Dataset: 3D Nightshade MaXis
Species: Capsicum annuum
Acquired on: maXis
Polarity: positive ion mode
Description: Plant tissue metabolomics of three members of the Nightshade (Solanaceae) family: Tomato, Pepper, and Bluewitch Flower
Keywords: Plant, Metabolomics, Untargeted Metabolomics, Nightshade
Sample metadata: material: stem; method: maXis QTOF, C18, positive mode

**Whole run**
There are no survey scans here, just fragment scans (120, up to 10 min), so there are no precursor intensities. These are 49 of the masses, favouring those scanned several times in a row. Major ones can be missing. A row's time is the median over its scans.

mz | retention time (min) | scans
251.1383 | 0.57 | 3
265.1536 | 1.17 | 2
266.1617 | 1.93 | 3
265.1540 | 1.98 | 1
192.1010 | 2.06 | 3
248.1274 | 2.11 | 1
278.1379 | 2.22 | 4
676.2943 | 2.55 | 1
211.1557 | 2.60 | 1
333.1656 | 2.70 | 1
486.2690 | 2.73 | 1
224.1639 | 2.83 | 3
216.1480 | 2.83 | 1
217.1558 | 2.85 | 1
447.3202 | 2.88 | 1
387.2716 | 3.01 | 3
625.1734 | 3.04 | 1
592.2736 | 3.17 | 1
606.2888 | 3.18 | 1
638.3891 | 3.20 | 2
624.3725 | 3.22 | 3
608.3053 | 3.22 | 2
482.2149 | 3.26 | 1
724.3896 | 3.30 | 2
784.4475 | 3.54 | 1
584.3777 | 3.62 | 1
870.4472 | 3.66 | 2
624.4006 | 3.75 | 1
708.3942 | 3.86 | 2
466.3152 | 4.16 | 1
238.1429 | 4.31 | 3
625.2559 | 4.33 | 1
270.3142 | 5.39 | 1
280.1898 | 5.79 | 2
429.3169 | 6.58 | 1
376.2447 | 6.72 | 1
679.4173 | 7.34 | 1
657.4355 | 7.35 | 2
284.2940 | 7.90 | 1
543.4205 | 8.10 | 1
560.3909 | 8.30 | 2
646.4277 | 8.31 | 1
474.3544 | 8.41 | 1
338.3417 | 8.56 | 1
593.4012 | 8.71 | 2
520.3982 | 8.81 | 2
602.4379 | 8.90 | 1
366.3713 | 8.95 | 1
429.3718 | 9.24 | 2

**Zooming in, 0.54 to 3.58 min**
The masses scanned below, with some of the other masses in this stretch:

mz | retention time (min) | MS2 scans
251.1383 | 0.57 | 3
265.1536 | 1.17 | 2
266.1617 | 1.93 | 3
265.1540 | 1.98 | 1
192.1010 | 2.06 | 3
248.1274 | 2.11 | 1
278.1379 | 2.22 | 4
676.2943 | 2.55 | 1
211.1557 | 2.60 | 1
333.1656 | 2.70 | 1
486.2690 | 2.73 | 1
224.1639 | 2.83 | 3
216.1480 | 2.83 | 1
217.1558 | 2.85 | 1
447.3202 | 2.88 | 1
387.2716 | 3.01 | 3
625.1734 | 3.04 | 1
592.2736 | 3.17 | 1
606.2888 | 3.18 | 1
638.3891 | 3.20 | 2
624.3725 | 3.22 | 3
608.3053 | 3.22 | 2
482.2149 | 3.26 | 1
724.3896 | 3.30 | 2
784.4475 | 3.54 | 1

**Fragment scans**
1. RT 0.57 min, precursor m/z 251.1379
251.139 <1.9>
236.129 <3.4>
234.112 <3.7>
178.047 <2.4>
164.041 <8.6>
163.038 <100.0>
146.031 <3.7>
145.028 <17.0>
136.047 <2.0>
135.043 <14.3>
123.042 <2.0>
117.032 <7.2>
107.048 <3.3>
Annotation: Likely Caffeoyl putrescin, NCCCCNC(=O)C=Cc1ccc(O)c(O)c1 (C13H18N2O3, [M+H]+). Likely class: Cinnamic acids and derivatives.
Ranked candidates for C13H18N2O3 [M+H]+: Caffeoyl putrescin, NCCCCNC(=O)C=Cc1ccc(O)c(O)c1 0.88; something else 0.12
Peak assignments: 117.032 C8H5O+; 135.043 C8H7O2+ from *C=Cc1ccc(O)c(O)c1; 163.038 C9H7O3+ caffeoyl acylium; 251.139 C13H19N2O3+ precursor

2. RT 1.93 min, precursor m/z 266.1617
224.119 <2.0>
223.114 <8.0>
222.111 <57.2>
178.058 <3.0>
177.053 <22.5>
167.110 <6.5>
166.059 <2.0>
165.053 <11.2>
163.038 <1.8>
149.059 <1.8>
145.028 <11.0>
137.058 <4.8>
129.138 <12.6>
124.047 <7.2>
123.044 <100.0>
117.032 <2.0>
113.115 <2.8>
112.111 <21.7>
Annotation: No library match. Ranked ion formulas (unconfirmed): C12H20N5O2+ 0.20. Low-mass fragments fit 129.138 C7H17N2+, 112.111 C7H14N+.

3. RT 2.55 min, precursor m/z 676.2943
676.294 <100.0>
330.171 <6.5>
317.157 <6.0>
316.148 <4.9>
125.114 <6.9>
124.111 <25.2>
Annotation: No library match. Ranked ion formulas (unconfirmed): C34H46NO13+ 0.11.

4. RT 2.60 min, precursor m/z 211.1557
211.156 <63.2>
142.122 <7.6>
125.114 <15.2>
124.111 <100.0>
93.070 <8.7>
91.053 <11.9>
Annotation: Best ion formula, uncertain: C10H19N4O+.
Peak assignments: 91.053 C7H7+; 93.070 C7H9+; 124.111 C8H14N+ (loss of C2H5N3O); 142.122 C8H16NO+ (loss of C2H3N3); 211.156 C10H19N4O+ precursor

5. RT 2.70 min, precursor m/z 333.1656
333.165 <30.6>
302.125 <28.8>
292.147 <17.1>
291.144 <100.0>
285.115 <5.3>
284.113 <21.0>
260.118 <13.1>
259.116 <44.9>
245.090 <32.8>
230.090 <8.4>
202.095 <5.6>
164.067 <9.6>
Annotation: Likely formula C15H20N6O3 ([M+H]+, ion C15H21N6O3+).
Peak assignments: 202.095 C11H12N3O+; 245.090 C13H13N2O3+ (loss of C2H8N4); 259.116 C13H15N4O2+ (loss of C2H6N2O); 284.113 C14H14N5O2+; 291.144 C14H19N4O3+ (loss of CH2N2); 302.125 C14H16N5O3+ (loss of CH5N); 333.165 C15H21N6O3+ precursor

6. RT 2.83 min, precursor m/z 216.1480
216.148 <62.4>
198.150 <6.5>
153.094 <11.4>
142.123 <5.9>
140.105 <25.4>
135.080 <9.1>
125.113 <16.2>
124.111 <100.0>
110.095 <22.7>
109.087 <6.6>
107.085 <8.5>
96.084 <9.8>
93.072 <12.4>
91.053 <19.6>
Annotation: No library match. Formula: undetermined. Low-mass fragments fit 142.123 C8H16NO+, 124.111 C8H14N+, 107.085 C8H11+.

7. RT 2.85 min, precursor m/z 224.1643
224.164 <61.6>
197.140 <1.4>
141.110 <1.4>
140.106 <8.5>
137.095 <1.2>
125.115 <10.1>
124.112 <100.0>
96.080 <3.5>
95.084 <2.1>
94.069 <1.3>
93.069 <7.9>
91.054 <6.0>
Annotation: [M+H]+, C13H21NO2, CC=C(C)C(=O)OC1CC2CCC(C1)N2C, Tropigline [level 2].
Peak assignments: 91.054 C7H7+; 93.069 C7H9+; 95.084 C7H11+; 96.080 C6H10N+; 124.112 C8H14N+ from *C1CC2CCC(C1)N2C; 224.164 C13H22NO2+ precursor

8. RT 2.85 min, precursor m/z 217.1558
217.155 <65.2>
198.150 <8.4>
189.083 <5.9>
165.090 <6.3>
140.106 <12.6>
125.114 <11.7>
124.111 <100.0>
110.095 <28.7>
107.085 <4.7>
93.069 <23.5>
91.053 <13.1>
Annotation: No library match. Ranked ion formulas (unconfirmed): C10H21N2O3+ 0.11. Low-mass fragments fit 124.111 C8H14N+.

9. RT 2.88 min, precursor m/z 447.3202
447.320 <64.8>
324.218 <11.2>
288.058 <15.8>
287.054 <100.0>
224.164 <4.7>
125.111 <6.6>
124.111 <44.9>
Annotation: Comes out with scan 7, and together they fit one molecule, C13H21NO2, as [M+H]+ there and [2M+H]+ here. That would make the ion C26H43N2O4+.

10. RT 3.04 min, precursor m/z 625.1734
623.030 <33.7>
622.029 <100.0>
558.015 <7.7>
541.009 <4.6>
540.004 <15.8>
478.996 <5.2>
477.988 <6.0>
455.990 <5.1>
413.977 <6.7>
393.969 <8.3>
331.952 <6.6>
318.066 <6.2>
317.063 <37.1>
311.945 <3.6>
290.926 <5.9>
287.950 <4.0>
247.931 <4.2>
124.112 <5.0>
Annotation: Composition C28H33O16+; not identified further. Much of the strong signal is not assigned to this ion.

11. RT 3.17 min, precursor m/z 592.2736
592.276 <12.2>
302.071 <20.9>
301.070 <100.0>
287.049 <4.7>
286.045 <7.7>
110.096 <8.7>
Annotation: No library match. Ranked ion formulas (unconfirmed): C30H42NO11+ 0.21. Low-mass fragments fit 110.096 C7H12N+.

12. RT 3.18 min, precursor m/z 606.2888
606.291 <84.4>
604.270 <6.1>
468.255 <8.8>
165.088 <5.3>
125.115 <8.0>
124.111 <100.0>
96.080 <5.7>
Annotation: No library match. Ranked ion formulas (unconfirmed): C29H45NNaO11+ 0.19. Low-mass fragments fit 124.111 C8H14N+, 96.080 C6H10N+.

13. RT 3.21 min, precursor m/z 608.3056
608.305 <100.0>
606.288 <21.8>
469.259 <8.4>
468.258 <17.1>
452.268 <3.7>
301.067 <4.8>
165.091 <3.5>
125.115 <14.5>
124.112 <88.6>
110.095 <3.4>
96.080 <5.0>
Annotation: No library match. Ranked ion formulas (unconfirmed): C31H46NO11+ 0.34. Low-mass fragments fit 124.112 C8H14N+, 96.080 C6H10N+.

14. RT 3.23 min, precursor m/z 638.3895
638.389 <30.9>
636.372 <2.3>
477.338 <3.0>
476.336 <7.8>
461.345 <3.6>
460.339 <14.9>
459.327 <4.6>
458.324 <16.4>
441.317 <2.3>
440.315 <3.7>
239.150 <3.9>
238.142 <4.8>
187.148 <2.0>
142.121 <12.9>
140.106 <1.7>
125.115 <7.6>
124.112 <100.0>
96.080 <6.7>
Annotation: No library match. Ranked ion formulas (unconfirmed): C34H56NO10+ 0.13. Neutral losses: C6H12O6 to 458.324. Low-mass fragments fit 124.112 C8H14N+, 96.080 C6H10N+.

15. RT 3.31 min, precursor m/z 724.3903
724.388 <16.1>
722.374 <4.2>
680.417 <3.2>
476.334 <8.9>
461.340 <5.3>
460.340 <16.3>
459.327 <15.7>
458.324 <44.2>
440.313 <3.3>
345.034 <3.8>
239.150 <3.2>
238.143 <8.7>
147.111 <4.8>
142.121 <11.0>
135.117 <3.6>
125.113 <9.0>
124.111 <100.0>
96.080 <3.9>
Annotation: Best ion formula, uncertain: C37H58NO13+.
Peak assignments: 124.111 C8H14N+; 142.121 C8H16NO+; 238.143 C13H20NO3+; 458.324 C28H44NO4+; 460.340 C28H46NO4+; 461.340 C32H45O2+; 476.334 C28H46NO5+; 724.388 C37H58NO13+ precursor

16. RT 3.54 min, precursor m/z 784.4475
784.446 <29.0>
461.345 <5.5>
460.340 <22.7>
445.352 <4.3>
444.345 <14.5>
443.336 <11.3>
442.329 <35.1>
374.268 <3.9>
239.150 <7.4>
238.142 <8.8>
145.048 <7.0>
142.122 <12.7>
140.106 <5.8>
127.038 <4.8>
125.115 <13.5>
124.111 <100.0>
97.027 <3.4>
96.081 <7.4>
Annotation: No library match. Formula: undetermined. Neutral losses: C12H20O10 to 460.340. Low-mass fragments fit 124.111 C8H14N+, 96.081 C6H10N+.

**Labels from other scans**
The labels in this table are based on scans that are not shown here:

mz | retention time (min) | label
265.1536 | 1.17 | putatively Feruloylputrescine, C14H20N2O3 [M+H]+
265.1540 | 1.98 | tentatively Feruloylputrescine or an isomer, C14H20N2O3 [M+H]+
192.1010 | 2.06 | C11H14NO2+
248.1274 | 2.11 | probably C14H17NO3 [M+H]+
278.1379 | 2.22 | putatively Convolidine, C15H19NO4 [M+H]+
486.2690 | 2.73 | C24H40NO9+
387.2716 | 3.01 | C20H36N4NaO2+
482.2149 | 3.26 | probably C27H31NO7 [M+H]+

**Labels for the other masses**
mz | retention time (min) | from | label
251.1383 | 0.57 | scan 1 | likely Caffeoyl putrescin, C13H18N2O3 [M+H]+
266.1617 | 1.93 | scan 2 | unassigned
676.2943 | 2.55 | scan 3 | unassigned
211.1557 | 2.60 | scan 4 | tentatively C10H19N4O+
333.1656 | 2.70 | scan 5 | probably C15H20N6O3 [M+H]+
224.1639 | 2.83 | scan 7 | putatively Tropigline, C13H21NO2 [M+H]+
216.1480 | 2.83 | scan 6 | unassigned
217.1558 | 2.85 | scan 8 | unassigned
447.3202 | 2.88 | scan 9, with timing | probably [2M+H]+ of the molecule that gives 224.1639 (putatively Tropigline)
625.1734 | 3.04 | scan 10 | probably C28H33O16+ (the spectrum may be mixed)
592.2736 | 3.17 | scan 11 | unassigned
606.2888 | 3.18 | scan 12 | unassigned
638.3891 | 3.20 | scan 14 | unassigned
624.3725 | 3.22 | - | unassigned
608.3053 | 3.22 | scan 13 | unassigned
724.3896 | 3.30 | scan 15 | tentatively C37H58NO13+
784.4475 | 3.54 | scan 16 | unassigned

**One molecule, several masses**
- At 2.83 min, 2 masses probably come from one molecule, putatively Tropigline (C13H21NO2): 224.1639 [M+H]+ and 447.3202 [2M+H]+.